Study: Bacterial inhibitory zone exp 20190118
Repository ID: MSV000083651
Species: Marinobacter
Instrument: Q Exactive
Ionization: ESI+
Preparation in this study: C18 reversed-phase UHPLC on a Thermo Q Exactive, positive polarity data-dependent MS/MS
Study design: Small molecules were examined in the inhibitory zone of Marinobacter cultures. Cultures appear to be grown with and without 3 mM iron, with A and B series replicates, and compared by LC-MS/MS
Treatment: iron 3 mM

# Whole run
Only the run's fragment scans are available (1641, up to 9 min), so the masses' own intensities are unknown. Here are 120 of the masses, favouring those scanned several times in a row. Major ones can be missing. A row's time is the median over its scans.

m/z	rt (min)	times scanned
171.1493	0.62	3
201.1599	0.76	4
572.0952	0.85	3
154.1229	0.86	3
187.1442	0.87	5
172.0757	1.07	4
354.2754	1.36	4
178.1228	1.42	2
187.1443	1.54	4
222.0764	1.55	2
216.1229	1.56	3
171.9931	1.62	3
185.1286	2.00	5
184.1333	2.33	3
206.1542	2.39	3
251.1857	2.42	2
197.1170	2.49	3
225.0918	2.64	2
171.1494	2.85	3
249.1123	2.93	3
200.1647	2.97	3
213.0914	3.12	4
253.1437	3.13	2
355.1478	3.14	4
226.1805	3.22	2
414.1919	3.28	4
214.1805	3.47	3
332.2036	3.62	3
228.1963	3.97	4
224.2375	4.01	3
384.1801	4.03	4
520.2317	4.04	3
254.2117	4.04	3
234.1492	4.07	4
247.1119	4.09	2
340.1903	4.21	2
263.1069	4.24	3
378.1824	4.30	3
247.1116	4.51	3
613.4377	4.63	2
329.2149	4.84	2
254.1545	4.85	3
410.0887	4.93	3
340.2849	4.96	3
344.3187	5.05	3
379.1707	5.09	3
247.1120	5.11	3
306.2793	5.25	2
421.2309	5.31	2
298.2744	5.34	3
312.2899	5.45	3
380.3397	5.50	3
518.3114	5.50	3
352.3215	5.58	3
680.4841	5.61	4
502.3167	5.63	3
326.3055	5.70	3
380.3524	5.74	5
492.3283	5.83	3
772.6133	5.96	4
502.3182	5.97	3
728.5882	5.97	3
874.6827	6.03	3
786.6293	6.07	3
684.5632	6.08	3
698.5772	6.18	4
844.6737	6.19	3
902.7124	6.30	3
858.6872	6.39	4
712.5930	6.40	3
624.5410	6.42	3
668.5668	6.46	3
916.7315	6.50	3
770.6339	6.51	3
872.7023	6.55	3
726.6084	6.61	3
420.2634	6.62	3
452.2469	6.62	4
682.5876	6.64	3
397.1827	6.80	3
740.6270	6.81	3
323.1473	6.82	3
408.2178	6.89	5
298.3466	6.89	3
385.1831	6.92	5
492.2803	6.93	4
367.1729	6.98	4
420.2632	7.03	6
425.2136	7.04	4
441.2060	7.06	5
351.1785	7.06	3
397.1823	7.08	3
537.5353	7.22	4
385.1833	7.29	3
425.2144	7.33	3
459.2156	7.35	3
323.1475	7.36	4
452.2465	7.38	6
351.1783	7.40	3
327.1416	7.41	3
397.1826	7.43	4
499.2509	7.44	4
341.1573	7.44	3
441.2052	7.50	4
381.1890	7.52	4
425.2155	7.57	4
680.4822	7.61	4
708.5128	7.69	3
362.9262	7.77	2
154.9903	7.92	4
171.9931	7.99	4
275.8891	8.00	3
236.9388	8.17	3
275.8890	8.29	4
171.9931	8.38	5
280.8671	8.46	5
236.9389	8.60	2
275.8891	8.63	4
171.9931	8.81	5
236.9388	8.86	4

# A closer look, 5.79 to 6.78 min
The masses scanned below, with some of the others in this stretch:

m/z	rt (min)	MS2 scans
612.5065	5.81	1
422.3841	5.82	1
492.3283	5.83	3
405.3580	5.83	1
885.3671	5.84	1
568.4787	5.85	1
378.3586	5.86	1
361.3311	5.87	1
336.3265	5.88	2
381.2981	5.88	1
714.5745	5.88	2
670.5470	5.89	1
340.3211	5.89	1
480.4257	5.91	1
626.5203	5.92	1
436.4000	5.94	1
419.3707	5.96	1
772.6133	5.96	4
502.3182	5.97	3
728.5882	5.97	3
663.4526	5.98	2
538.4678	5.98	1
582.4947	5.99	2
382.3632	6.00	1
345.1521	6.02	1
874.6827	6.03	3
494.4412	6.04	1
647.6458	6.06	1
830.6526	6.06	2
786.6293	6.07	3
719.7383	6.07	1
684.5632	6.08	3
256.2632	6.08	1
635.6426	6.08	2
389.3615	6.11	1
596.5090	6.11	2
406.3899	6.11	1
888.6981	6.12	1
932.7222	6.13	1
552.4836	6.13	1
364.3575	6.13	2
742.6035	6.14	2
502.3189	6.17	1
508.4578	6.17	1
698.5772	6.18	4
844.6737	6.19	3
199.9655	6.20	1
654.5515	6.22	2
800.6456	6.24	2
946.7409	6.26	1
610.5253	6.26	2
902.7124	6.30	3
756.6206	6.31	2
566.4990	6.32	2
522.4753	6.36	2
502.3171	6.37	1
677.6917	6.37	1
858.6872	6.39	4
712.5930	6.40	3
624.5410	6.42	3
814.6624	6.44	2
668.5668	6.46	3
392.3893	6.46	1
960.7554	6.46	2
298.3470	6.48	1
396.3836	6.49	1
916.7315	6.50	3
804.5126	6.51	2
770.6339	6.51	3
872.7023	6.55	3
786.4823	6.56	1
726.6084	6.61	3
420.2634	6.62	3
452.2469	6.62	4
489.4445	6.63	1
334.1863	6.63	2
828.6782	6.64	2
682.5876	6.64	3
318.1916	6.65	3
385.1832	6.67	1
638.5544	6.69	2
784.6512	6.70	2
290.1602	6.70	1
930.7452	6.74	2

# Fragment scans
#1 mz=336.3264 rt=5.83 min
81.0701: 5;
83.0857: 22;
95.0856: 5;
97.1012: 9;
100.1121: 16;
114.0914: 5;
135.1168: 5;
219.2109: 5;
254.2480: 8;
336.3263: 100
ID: Best ion formula, uncertain: C22H42NO+.
Fragment ions: m/z 336.3263 precursor; m/z 254.2480 C16H32NO+ (C6H10 lost); m/z 219.2109 C16H27+; m/z 135.1168 C10H15+; m/z 114.0914 C6H12NO+; m/z 100.1121 C6H14N+; m/z 97.1012 C7H13+; m/z 95.0856 C7H11+; m/z 83.0857 C6H11+; m/z 81.0701 C6H9+

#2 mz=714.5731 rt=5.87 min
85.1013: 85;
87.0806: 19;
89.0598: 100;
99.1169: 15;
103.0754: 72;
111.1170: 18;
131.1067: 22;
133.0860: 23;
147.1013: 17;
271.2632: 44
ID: C37H80NO11+; most likely C37H76O11 as [M+NH4]+. No structure assigned. Class: Organooxygen compounds.
Fragment ions: m/z 271.2632 C17H35O2+; m/z 147.1013 C7H15O3+; m/z 131.1067 C7H15O2+; m/z 111.1170 C8H15+; m/z 103.0754 C5H11O2+; m/z 99.1169 C7H15+; m/z 87.0806 C5H11O+; m/z 85.1013 C6H13+
Candidates for C37H76O11 [M+NH4]+, with the chance of each: CCCCCCCCCCCCOCC(C)OCC(C)OCC(C)OCC(C)OCC(C)OCCOCCOCCOCCOCCO 0.14; other 0.86

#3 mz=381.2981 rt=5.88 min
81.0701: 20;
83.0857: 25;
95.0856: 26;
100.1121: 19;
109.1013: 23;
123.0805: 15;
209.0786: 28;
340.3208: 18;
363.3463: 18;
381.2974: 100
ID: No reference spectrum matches. Formula: undetermined. Small ions: 109.1013 C8H13+, 100.1121 C6H14N+, 95.0856 C7H11+, 83.0857 C6H11+, 81.0701 C6H9+.

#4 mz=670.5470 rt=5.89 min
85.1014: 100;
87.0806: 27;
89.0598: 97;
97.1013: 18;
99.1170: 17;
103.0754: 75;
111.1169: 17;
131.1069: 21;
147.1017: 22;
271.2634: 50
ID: Tentatively CCCCCCCCCCCCOCC(C)OCC(C)OCC(C)OCC(C)OCC(C)OCCOCCOCCOCCO or a related isomer (C35H72O10, [M+NH4]+). Class: Organooxygen compounds.
Fragment ions: m/z 271.2634 C17H35O2+; m/z 147.1017 C7H15O3+; m/z 131.1069 C7H15O2+; m/z 111.1169 C8H15+; m/z 103.0754 C5H11O2+; m/z 99.1170 C7H15+; m/z 97.1013 C7H13+; m/z 87.0806 C5H11O+; m/z 85.1014 C6H13+

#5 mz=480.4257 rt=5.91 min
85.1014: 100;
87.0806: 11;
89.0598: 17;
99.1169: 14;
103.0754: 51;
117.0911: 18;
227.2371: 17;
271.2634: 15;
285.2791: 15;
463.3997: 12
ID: C26H58NO6+; most likely C26H54O6 as [M+NH4]+. No structure assigned. Class: Organooxygen compounds.
Fragment ions: m/z 463.3997 C26H55O6+ (NH3 lost); m/z 227.2371 C15H31O+; m/z 117.0911 C6H13O2+; m/z 103.0754 C5H11O2+; m/z 99.1169 C7H15+; m/z 87.0806 C5H11O+; m/z 85.1014 C6H13+
Candidates for C26H54O6 [M+NH4]+, with the chance of each: CCCCCCCCCCCCOCCOCC(C)OCC(C)OCC(C)OCC(C)O (in silico) 0.10; other 0.90

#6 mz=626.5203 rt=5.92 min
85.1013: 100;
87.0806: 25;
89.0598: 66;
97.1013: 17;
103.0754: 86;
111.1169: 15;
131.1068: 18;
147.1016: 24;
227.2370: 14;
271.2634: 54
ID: Tentatively CCCCCCCCCCCCOCC(C)OCC(C)OCC(C)OCC(C)OCC(C)OCCOCCOCCO or a related isomer (C33H68O9, [M+NH4]+). Class: Organooxygen compounds.
Fragment ions: m/z 271.2634 C17H35O2+; m/z 227.2370 C15H31O+; m/z 147.1016 C7H15O3+; m/z 131.1068 C7H15O2+; m/z 111.1169 C8H15+; m/z 103.0754 C5H11O2+; m/z 97.1013 C7H13+; m/z 87.0806 C5H11O+; m/z 85.1013 C6H13+
Candidates for C33H68O9 [M+NH4]+, with the chance of each: CCCCCCCCCCCCOCC(C)OCC(C)OCC(C)OCC(C)OCC(C)OCCOCCOCCO 0.27; other 0.73

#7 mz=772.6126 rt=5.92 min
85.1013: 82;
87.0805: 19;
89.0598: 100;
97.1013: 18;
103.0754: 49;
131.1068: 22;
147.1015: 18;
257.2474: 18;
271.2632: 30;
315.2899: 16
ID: Best ion formula, uncertain: C40H86NO12+.
Fragment ions: m/z 315.2899 C19H39O3+; m/z 271.2632 C17H35O2+; m/z 257.2474 C16H33O2+; m/z 147.1015 C7H15O3+; m/z 131.1068 C7H15O2+; m/z 103.0754 C5H11O2+; m/z 97.1013 C7H13+; m/z 89.0598 C4H9O2+; m/z 87.0805 C5H11O+; m/z 85.1013 C6H13+
Candidates for C40H82O12 [M+NH4]+, with the chance of each: CCCCCCCCCCCCOCC(C)OCC(C)OCC(C)OCC(C)OCC(C)OCC(C)OCCOCCOCCOCCOCCO 0.22; other 0.78

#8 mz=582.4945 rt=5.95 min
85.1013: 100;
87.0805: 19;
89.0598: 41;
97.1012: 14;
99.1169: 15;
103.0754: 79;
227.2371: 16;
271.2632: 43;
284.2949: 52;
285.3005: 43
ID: The ion is C31H68NO8+. Class: Organooxygen compounds.
Fragment ions: m/z 284.2949 C18H38NO+; m/z 271.2632 C17H35O2+; m/z 227.2371 C15H31O+; m/z 103.0754 C5H11O2+; m/z 99.1169 C7H15+; m/z 97.1012 C7H13+; m/z 87.0805 C5H11O+; m/z 85.1013 C6H13+

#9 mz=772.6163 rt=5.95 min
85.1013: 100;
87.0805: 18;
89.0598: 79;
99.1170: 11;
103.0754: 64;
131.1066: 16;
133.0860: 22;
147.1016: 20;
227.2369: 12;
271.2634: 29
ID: Best ion formula, uncertain: C40H86NO12+.
Fragment ions: m/z 271.2634 C17H35O2+; m/z 227.2369 C15H31O+; m/z 147.1016 C7H15O3+; m/z 133.0860 C6H13O3+; m/z 131.1066 C7H15O2+; m/z 103.0754 C5H11O2+; m/z 99.1170 C7H15+; m/z 89.0598 C4H9O2+; m/z 87.0805 C5H11O+; m/z 85.1013 C6H13+
Candidates for C40H82O12 [M+NH4]+, with the chance of each: CCCCCCCCCCCCOCC(C)OCC(C)OCC(C)OCC(C)OCC(C)OCC(C)OCCOCCOCCOCCOCCO 0.22; other 0.78

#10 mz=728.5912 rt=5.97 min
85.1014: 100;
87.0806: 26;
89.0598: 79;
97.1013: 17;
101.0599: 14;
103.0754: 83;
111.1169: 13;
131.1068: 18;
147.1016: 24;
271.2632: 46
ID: Tentatively CCCCCCCCCCCCOCC(C)OCC(C)OCC(C)OCC(C)OCC(C)OCC(C)OCCOCCOCCOCCO or a related isomer (C38H78O11, [M+NH4]+). Class: Organooxygen compounds.
Fragment ions: m/z 271.2632 C17H35O2+; m/z 147.1016 C7H15O3+; m/z 131.1068 C7H15O2+; m/z 111.1169 C8H15+; m/z 103.0754 C5H11O2+; m/z 101.0599 C5H9O2+; m/z 97.1013 C7H13+; m/z 87.0806 C5H11O+; m/z 85.1014 C6H13+

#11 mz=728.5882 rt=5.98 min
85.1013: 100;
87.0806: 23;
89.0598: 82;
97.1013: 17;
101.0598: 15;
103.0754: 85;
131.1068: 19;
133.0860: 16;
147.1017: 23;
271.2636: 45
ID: Tentatively CCCCCCCCCCCCOCC(C)OCC(C)OCC(C)OCC(C)OCC(C)OCC(C)OCCOCCOCCOCCO or a related isomer (C38H78O11, [M+NH4]+). Class: Organooxygen compounds.
Fragment ions: m/z 271.2636 C17H35O2+; m/z 147.1017 C7H15O3+; m/z 131.1068 C7H15O2+; m/z 103.0754 C5H11O2+; m/z 101.0598 C5H9O2+; m/z 97.1013 C7H13+; m/z 87.0806 C5H11O+; m/z 85.1013 C6H13+

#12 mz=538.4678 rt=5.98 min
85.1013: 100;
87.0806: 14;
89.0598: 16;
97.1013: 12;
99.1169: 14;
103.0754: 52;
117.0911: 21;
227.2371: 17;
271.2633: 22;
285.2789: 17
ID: C29H64NO7+; most likely C29H60O7 as [M+NH4]+. No structure assigned. Class: Organooxygen compounds.
Fragment ions: m/z 285.2789 C18H37O2+; m/z 271.2633 C17H35O2+; m/z 227.2371 C15H31O+; m/z 117.0911 C6H13O2+; m/z 103.0754 C5H11O2+; m/z 99.1169 C7H15+; m/z 97.1013 C7H13+; m/z 87.0806 C5H11O+; m/z 85.1013 C6H13+

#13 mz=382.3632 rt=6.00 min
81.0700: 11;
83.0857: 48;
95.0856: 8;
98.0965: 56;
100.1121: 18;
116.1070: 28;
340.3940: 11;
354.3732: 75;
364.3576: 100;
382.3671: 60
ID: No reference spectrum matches. Formula: undetermined. Small ions: 116.1070 C6H14NO+, 100.1121 C6H14N+, 98.0965 C6H12N+, 95.0856 C7H11+, 83.0857 C6H11+, 81.0700 C6H9+.

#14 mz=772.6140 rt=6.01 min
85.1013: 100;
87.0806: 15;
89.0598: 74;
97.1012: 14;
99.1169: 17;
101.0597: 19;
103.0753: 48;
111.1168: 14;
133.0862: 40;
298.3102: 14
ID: Best ion formula, uncertain: C40H86NO12+.
Fragment ions: m/z 298.3102 C19H40NO+; m/z 133.0862 C6H13O3+; m/z 111.1168 C8H15+; m/z 103.0753 C5H11O2+; m/z 101.0597 C5H9O2+; m/z 99.1169 C7H15+; m/z 97.1012 C7H13+; m/z 89.0598 C4H9O2+; m/z 87.0806 C5H11O+; m/z 85.1013 C6H13+
Candidates for C40H82O12 [M+NH4]+, with the chance of each: CCCCCCCCCCCCOCC(C)OCC(C)OCC(C)OCC(C)OCC(C)OCC(C)OCCOCCOCCOCCOCCO 0.22; other 0.78

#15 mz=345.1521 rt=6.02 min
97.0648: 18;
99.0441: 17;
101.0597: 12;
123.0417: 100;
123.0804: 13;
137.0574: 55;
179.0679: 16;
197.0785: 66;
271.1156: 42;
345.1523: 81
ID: C14H26NaO8+; most likely C14H26O8 as [M+Na]+. No structure assigned.
Fragment ions: m/z 345.1523 precursor; m/z 271.1156 C11H20NaO6+ (C3H6O2 lost); m/z 197.0785 C8H14NaO4+; m/z 179.0679 C8H12NaO3+; m/z 137.0574 C6H10NaO2+; m/z 123.0417 C5H8NaO2+; m/z 101.0597 C5H9O2+; m/z 99.0441 C5H7O2+; m/z 97.0648 C6H9O+

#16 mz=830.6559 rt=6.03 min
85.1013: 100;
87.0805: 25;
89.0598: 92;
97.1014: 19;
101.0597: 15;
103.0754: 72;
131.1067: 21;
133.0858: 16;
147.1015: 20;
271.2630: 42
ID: C43H92NO13+; most likely C43H88O13 as [M+NH4]+. No structure assigned. Class: Organooxygen compounds.
Fragment ions: m/z 271.2630 C17H35O2+; m/z 147.1015 C7H15O3+; m/z 133.0858 C6H13O3+; m/z 131.1067 C7H15O2+; m/z 103.0754 C5H11O2+; m/z 101.0597 C5H9O2+; m/z 97.1014 C7H13+; m/z 89.0598 C4H9O2+; m/z 87.0805 C5H11O+; m/z 85.1013 C6H13+

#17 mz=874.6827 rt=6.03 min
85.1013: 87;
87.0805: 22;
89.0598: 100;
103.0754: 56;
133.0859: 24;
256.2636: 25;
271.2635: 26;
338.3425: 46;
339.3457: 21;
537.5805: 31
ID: The ion is C45H96NO14+. Class: Organooxygen compounds.
Fragment ions: m/z 338.3425 C22H44NO+; m/z 271.2635 C17H35O2+; m/z 256.2636 C16H34NO+; m/z 133.0859 C6H13O3+; m/z 103.0754 C5H11O2+; m/z 89.0598 C4H9O2+; m/z 87.0805 C5H11O+; m/z 85.1013 C6H13+

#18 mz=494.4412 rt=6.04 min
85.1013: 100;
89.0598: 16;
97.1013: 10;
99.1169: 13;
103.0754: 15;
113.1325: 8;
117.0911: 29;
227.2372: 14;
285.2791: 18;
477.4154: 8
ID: C27H60NO6+; most likely C27H56O6 as [M+NH4]+. No structure assigned. Class: Organooxygen compounds.
Fragment ions: m/z 477.4154 C27H57O6+ (NH3 lost); m/z 227.2372 C15H31O+; m/z 117.0911 C6H13O2+; m/z 113.1325 C8H17+; m/z 103.0754 C5H11O2+; m/z 99.1169 C7H15+; m/z 97.1013 C7H13+; m/z 85.1013 C6H13+
Candidates for C27H56O6 [M+NH4]+, with the chance of each: CCCCCCCCCCCCOCC(C)OCC(C)OCC(C)OCC(C)OCC(C)O (in silico) 0.20; CCCCCCCCCCCCOC(C)COC(C)COC(C)COC(C)COC(C)CO 0.07; other 0.73

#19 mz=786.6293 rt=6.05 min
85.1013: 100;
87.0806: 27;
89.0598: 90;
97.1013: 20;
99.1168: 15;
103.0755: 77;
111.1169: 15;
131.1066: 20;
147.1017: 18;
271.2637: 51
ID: C41H88NO12+; most likely C41H84O12 as [M+NH4]+. No structure assigned. Class: Organooxygen compounds.
Fragment ions: m/z 271.2637 C17H35O2+; m/z 147.1017 C7H15O3+; m/z 131.1066 C7H15O2+; m/z 111.1169 C8H15+; m/z 103.0755 C5H11O2+; m/z 99.1168 C7H15+; m/z 97.1013 C7H13+; m/z 87.0806 C5H11O+; m/z 85.1013 C6H13+

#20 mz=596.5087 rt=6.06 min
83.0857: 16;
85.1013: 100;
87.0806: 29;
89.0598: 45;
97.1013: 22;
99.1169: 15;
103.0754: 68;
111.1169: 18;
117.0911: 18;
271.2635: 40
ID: C32H70NO8+; most likely C32H66O8 as [M+NH4]+. No structure assigned. Class: Organooxygen compounds.
Fragment ions: m/z 271.2635 C17H35O2+; m/z 117.0911 C6H13O2+; m/z 111.1169 C8H15+; m/z 103.0754 C5H11O2+; m/z 99.1169 C7H15+; m/z 97.1013 C7H13+; m/z 87.0806 C5H11O+; m/z 85.1013 C6H13+; m/z 83.0857 C6H11+

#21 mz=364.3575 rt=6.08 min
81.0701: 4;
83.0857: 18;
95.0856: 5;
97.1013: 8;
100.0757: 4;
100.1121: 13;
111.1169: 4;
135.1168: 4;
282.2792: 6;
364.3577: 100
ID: The ion is C24H46NO+.
Fragment ions: m/z 364.3577 precursor; m/z 282.2792 C18H36NO+ (C6H10 lost); m/z 135.1168 C10H15+; m/z 111.1169 C8H15+; m/z 100.1121 C6H14N+; m/z 100.0757 C5H10NO+; m/z 97.1013 C7H13+; m/z 95.0856 C7H11+; m/z 83.0857 C6H11+; m/z 81.0701 C6H9+

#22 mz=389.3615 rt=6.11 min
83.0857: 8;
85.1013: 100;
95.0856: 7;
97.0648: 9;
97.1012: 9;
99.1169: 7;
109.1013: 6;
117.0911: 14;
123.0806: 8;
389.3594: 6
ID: C23H49O4+; most likely C23H48O4 as [M+H]+. No structure assigned.
Fragment ions: m/z 389.3594 precursor; m/z 117.0911 C6H13O2+; m/z 109.1013 C8H13+; m/z 99.1169 C7H15+; m/z 97.1012 C7H13+; m/z 97.0648 C6H9O+; m/z 95.0856 C7H11+; m/z 85.1013 C6H13+; m/z 83.0857 C6H11+
Candidates for C23H48O4 [M+H]+, with the chance of each: CCCCCCCCCCCCCCOCC(C)OCC(C)OCC(C)O 0.06; 2-[2-(2-heptadecoxyethoxy)ethoxy]ethanol, CCCCCCCCCCCCCCCCCOCCOCCOCCO 0.04; other 0.90

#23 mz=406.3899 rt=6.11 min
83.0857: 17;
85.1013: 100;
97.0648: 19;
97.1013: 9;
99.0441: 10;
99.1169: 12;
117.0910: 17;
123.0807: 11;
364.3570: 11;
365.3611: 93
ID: The ion is C23H52NO4+. Another ion of the same compound would help confirm this.
Fragment ions: m/z 117.0910 C6H13O2+; m/z 99.1169 C7H15+; m/z 99.0441 C5H7O2+; m/z 97.1013 C7H13+; m/z 97.0648 C6H9O+; m/z 85.1013 C6H13+; m/z 83.0857 C6H11+

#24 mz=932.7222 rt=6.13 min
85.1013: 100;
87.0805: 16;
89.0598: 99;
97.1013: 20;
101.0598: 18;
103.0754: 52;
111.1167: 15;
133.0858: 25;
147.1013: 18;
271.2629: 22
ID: Best ion formula, uncertain: C48H102NO15+.
Fragment ions: m/z 271.2629 C17H35O2+; m/z 147.1013 C7H15O3+; m/z 133.0858 C6H13O3+; m/z 111.1167 C8H15+; m/z 103.0754 C5H11O2+; m/z 101.0598 C5H9O2+; m/z 97.1013 C7H13+; m/z 89.0598 C4H9O2+; m/z 87.0805 C5H11O+; m/z 85.1013 C6H13+

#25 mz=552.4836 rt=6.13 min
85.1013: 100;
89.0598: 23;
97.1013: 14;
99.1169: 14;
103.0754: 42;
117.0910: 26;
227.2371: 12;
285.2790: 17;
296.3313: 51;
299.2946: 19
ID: The ion is C30H66NO7+. Class: Organooxygen compounds.
Fragment ions: m/z 299.2946 C19H39O2+; m/z 296.3313 C20H42N+; m/z 285.2790 C18H37O2+; m/z 227.2371 C15H31O+; m/z 117.0910 C6H13O2+; m/z 103.0754 C5H11O2+; m/z 99.1169 C7H15+; m/z 97.1013 C7H13+; m/z 85.1013 C6H13+

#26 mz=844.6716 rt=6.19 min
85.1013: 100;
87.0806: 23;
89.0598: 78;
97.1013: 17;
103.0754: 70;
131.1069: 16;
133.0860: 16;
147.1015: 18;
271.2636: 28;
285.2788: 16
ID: C44H94NO13+; most likely C44H90O13 as [M+NH4]+. No structure assigned. Class: Organooxygen compounds.
Fragment ions: m/z 285.2788 C18H37O2+; m/z 271.2636 C17H35O2+; m/z 147.1015 C7H15O3+; m/z 131.1069 C7H15O2+; m/z 103.0754 C5H11O2+; m/z 97.1013 C7H13+; m/z 87.0806 C5H11O+; m/z 85.1013 C6H13+

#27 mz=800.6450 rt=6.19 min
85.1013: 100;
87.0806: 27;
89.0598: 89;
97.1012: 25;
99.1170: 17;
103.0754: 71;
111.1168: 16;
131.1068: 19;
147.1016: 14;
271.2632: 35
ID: C42H90NO12+; most likely C42H86O12 as [M+NH4]+. No structure assigned. Class: Organooxygen compounds.
Fragment ions: m/z 271.2632 C17H35O2+; m/z 147.1016 C7H15O3+; m/z 131.1068 C7H15O2+; m/z 111.1168 C8H15+; m/z 103.0754 C5H11O2+; m/z 99.1170 C7H15+; m/z 97.1012 C7H13+; m/z 87.0806 C5H11O+; m/z 85.1013 C6H13+

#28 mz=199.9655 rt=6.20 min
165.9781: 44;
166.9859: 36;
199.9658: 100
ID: C7H6NS3+; most likely C7H5NS3 as [M+H]+. No structure assigned.
Fragment ions: m/z 199.9658 precursor; m/z 166.9859 C7H5NS2+•; m/z 165.9781 C7H4NS2+ (H2S lost)
Candidates for C7H5NS3 [M+H]+, with the chance of each: 2-(disulfanyl)-1,3-benzothiazole, SSc1nc2ccccc2s1 0.31; other 0.69

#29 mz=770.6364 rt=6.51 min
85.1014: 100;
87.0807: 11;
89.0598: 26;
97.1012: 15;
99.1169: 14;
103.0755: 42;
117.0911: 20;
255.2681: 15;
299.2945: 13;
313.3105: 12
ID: C41H88NO11+; most likely C41H84O11 as [M+NH4]+. No structure assigned. Class: Organooxygen compounds.
Fragment ions: m/z 313.3105 C20H41O2+; m/z 299.2945 C19H39O2+; m/z 255.2681 C17H35O+; m/z 117.0911 C6H13O2+; m/z 103.0755 C5H11O2+; m/z 99.1169 C7H15+; m/z 97.1012 C7H13+; m/z 87.0807 C5H11O+; m/z 85.1014 C6H13+

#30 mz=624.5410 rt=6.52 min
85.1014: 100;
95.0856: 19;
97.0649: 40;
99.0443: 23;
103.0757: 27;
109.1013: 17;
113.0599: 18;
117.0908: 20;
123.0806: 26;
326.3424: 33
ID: The ion is C34H74NO8+. Class: Organooxygen compounds.
Fragment ions: m/z 326.3424 C21H44NO+; m/z 117.0908 C6H13O2+; m/z 113.0599 C6H9O2+; m/z 109.1013 C8H13+; m/z 103.0757 C5H11O2+; m/z 99.0443 C5H7O2+; m/z 97.0649 C6H9O+; m/z 95.0856 C7H11+; m/z 85.1014 C6H13+

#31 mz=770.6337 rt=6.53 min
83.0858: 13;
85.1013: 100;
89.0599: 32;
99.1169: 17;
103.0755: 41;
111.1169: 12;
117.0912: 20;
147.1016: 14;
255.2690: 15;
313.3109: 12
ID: C41H88NO11+; most likely C41H84O11 as [M+NH4]+. No structure assigned. Class: Organooxygen compounds.
Fragment ions: m/z 313.3109 C20H41O2+; m/z 255.2690 C17H35O+; m/z 147.1016 C7H15O3+; m/z 117.0912 C6H13O2+; m/z 111.1169 C8H15+; m/z 103.0755 C5H11O2+; m/z 99.1169 C7H15+; m/z 85.1013 C6H13+; m/z 83.0858 C6H11+

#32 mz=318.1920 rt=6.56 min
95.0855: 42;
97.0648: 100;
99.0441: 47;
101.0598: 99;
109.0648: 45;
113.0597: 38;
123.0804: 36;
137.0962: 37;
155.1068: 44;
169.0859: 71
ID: C15H28NO6+; most likely C15H24O6 as [M+NH4]+. No structure assigned.
Fragment ions: m/z 169.0859 C9H13O3+; m/z 155.1068 C9H15O2+; m/z 137.0962 C9H13O+; m/z 113.0597 C6H9O2+; m/z 109.0648 C7H9O+; m/z 101.0598 C5H9O2+; m/z 99.0441 C5H7O2+; m/z 97.0648 C6H9O+; m/z 95.0855 C7H11+

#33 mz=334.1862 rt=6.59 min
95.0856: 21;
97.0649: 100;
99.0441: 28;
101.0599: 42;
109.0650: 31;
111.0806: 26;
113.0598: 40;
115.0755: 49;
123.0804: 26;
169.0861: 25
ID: C15H28NO7+; most likely C15H24O7 as [M+NH4]+. No structure assigned.
Fragment ions: m/z 169.0861 C9H13O3+; m/z 115.0755 C6H11O2+; m/z 113.0598 C6H9O2+; m/z 111.0806 C7H11O+; m/z 109.0650 C7H9O+; m/z 101.0599 C5H9O2+; m/z 99.0441 C5H7O2+; m/z 97.0649 C6H9O+; m/z 95.0856 C7H11+

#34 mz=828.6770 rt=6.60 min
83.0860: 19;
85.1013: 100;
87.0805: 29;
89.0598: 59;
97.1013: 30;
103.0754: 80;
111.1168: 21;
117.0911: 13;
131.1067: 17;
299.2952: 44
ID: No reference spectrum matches. Formula: undetermined. Small ions: 131.1067 C7H15O2+, 117.0911 C6H13O2+, 111.1168 C8H15+, 103.0754 C5H11O2+, 97.1013 C7H13+, 89.0598 C4H9O2+, 87.0805 C5H11O+, 85.1013 C6H13+, 83.0860 C6H11+.

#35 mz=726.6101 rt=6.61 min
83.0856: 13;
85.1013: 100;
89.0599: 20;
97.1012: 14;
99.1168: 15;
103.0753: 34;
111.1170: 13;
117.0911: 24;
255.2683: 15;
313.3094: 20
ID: C39H84NO10+; most likely C39H80O10 as [M+NH4]+. No structure assigned. Class: Organooxygen compounds.
Fragment ions: m/z 313.3094 C20H41O2+; m/z 255.2683 C17H35O+; m/z 117.0911 C6H13O2+; m/z 111.1170 C8H15+; m/z 103.0753 C5H11O2+; m/z 99.1168 C7H15+; m/z 97.1012 C7H13+; m/z 85.1013 C6H13+; m/z 83.0856 C6H11+
Candidates for C39H80O10 [M+NH4]+, with the chance of each: CCCCCCCCCCCCCCOCC(C)OCC(C)OCC(C)OCC(C)OCC(C)OCC(C)OCC(C)OCCOCCO (in silico) 0.05; CCCCCCCCCCCCCCCOCC(C)OCC(C)OCC(C)OCC(C)OCC(C)OCC(C)OCCOCCOCCO 0.05; other 0.90

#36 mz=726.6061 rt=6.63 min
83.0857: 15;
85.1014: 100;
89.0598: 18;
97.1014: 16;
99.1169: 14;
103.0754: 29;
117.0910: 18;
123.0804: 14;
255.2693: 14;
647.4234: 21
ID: C39H84NO10+; most likely C39H80O10 as [M+NH4]+. No structure assigned. Class: Organooxygen compounds.
Fragment ions: m/z 255.2693 C17H35O+; m/z 117.0910 C6H13O2+; m/z 103.0754 C5H11O2+; m/z 99.1169 C7H15+; m/z 97.1014 C7H13+; m/z 85.1014 C6H13+; m/z 83.0857 C6H11+
Candidates for C39H80O10 [M+NH4]+, with the chance of each: CCCCCCCCCCCCCCOCC(C)OCC(C)OCC(C)OCC(C)OCC(C)OCC(C)OCC(C)OCCOCCO (in silico) 0.05; CCCCCCCCCCCCCCCOCC(C)OCC(C)OCC(C)OCC(C)OCC(C)OCC(C)OCCOCCOCCO 0.05; other 0.90

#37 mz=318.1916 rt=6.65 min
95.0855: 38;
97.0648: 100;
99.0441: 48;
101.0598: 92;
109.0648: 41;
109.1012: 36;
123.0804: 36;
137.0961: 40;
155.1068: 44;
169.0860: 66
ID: The ion is C15H28NO6+.
Fragment ions: m/z 169.0860 C9H13O3+; m/z 155.1068 C9H15O2+; m/z 137.0961 C9H13O+; m/z 109.1012 C8H13+; m/z 109.0648 C7H9O+; m/z 101.0598 C5H9O2+; m/z 99.0441 C5H7O2+; m/z 97.0648 C6H9O+; m/z 95.0855 C7H11+

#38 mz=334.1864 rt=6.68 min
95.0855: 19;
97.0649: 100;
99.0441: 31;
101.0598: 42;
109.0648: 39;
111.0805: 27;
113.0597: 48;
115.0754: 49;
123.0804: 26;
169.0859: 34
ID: C15H28NO7+; most likely C15H24O7 as [M+NH4]+. No structure assigned.
Fragment ions: m/z 169.0859 C9H13O3+; m/z 115.0754 C6H11O2+; m/z 113.0597 C6H9O2+; m/z 111.0805 C7H11O+; m/z 109.0648 C7H9O+; m/z 101.0598 C5H9O2+; m/z 99.0441 C5H7O2+; m/z 97.0649 C6H9O+; m/z 95.0855 C7H11+

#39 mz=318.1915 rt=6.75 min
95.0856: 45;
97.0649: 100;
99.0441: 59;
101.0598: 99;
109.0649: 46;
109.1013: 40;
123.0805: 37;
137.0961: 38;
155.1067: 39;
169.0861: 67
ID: The ion is C15H28NO6+.
Fragment ions: m/z 169.0861 C9H13O3+; m/z 155.1067 C9H15O2+; m/z 137.0961 C9H13O+; m/z 109.1013 C8H13+; m/z 109.0649 C7H9O+; m/z 101.0598 C5H9O2+; m/z 99.0441 C5H7O2+; m/z 97.0649 C6H9O+; m/z 95.0856 C7H11+

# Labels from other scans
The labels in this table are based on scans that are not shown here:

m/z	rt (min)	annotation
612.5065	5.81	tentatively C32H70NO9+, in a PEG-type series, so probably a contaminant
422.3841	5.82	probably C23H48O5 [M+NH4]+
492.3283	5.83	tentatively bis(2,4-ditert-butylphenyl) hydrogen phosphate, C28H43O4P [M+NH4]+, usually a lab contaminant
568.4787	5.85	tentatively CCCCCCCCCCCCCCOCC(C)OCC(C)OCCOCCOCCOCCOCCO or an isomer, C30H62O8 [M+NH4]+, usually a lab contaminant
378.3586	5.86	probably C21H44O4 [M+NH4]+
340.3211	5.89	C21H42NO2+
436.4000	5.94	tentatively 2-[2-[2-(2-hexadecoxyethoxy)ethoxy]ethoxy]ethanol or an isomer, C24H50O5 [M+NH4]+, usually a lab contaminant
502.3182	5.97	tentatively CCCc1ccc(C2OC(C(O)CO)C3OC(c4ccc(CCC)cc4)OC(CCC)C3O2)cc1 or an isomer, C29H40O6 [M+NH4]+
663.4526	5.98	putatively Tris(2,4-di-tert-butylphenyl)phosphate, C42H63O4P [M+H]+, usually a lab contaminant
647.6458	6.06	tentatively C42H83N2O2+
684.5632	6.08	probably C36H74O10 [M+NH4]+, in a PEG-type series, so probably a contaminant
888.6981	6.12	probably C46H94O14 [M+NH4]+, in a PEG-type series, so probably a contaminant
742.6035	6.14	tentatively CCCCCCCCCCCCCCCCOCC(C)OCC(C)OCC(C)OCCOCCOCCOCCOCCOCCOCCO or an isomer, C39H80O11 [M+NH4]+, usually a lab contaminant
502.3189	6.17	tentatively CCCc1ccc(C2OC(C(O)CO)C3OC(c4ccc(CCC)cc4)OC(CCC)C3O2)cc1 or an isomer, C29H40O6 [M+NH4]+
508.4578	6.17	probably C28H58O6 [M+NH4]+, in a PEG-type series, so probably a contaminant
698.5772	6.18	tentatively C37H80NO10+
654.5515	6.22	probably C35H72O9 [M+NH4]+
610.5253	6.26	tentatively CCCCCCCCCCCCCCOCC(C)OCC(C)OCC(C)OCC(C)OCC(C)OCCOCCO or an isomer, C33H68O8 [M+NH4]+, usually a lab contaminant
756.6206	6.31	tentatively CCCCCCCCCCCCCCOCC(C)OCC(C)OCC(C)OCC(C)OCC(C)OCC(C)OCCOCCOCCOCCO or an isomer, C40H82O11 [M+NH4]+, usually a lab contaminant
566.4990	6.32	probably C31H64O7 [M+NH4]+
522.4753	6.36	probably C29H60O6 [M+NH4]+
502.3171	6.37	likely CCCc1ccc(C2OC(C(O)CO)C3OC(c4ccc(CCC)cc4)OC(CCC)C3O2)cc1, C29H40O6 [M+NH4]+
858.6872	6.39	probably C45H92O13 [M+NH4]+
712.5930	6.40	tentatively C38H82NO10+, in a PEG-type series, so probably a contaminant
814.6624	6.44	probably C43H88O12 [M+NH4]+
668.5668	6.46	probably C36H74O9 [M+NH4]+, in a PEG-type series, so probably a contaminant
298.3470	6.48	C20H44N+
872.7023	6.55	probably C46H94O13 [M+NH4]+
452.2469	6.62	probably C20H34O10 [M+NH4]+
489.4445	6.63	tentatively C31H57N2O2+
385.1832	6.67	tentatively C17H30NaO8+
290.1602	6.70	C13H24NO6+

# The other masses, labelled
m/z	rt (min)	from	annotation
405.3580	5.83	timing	probably [M+H]+ of the molecule that gives 422.3841 (C23H48O5)
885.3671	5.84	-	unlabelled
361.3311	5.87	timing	probably [M+H]+ of the molecule that gives 378.3586 (C21H44O4)
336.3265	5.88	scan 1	tentatively C22H42NO+
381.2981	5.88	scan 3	unlabelled
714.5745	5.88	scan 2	probably C37H76O11 [M+NH4]+, in a PEG-type series, so probably a contaminant
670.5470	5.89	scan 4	tentatively CCCCCCCCCCCCOCC(C)OCC(C)OCC(C)OCC(C)OCC(C)OCCOCCOCCOCCO or an isomer, C35H72O10 [M+NH4]+, usually a lab contaminant
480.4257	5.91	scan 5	probably C26H54O6 [M+NH4]+, in a PEG-type series, so probably a contaminant
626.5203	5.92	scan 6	tentatively CCCCCCCCCCCCOCC(C)OCC(C)OCC(C)OCC(C)OCC(C)OCCOCCOCCO or an isomer, C33H68O9 [M+NH4]+, usually a lab contaminant
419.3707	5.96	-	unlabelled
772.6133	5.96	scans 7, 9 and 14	tentatively C40H86NO12+, in a PEG-type series, so probably a contaminant
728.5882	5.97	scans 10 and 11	tentatively CCCCCCCCCCCCOCC(C)OCC(C)OCC(C)OCC(C)OCC(C)OCC(C)OCCOCCOCCOCCO or an isomer, C38H78O11 [M+NH4]+, usually a lab contaminant
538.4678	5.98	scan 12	probably C29H60O7 [M+NH4]+, in a PEG-type series, so probably a contaminant
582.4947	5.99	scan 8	C31H68NO8+, in a PEG-type series, so probably a contaminant
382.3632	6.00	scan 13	unlabelled
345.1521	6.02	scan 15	probably C14H26O8 [M+Na]+
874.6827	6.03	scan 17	C45H96NO14+
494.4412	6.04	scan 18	probably C27H56O6 [M+NH4]+, in a PEG-type series, so probably a contaminant
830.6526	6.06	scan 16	probably C43H88O13 [M+NH4]+
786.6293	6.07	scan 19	probably C41H84O12 [M+NH4]+
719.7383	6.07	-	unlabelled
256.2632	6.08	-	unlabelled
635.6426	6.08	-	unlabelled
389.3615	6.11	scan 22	probably C23H48O4 [M+H]+
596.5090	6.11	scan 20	probably C32H66O8 [M+NH4]+, in a PEG-type series, so probably a contaminant
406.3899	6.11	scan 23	probably C23H52NO4+, in a PEG-type series, so probably a contaminant
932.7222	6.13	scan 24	tentatively C48H102NO15+, in a PEG-type series, so probably a contaminant
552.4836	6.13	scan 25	C30H66NO7+, in a PEG-type series, so probably a contaminant
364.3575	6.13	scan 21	C24H46NO+
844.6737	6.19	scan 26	probably C44H90O13 [M+NH4]+, in a PEG-type series, so probably a contaminant
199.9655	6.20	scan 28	probably C7H5NS3 [M+H]+
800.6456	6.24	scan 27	probably C42H86O12 [M+NH4]+, in a PEG-type series, so probably a contaminant
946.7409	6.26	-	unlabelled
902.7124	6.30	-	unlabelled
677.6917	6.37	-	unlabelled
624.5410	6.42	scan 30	C34H74NO8+, in a PEG-type series, so probably a contaminant
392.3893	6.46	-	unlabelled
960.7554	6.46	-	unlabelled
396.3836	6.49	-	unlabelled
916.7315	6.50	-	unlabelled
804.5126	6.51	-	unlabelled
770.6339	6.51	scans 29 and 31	probably C41H84O11 [M+NH4]+
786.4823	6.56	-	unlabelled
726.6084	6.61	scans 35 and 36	probably C39H80O10 [M+NH4]+
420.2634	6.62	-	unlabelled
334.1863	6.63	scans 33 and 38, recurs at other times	probably C15H24O7 [M+NH4]+ (perhaps background, or a peak's tail)
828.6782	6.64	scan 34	unlabelled
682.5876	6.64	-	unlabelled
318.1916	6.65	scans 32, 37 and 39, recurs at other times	probably C15H24O6 [M+NH4]+ (perhaps background, or a peak's tail)
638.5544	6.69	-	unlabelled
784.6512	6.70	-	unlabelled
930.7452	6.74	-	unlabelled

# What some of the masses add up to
- At 5.82 min, 2 masses probably come from one molecule, C23H48O5: 422.3841 [M+NH4]+ and 405.3580 [M+H]+.
- At 5.86 min, 2 masses probably come from one molecule, C21H44O4: 378.3586 [M+NH4]+ and 361.3311 [M+H]+.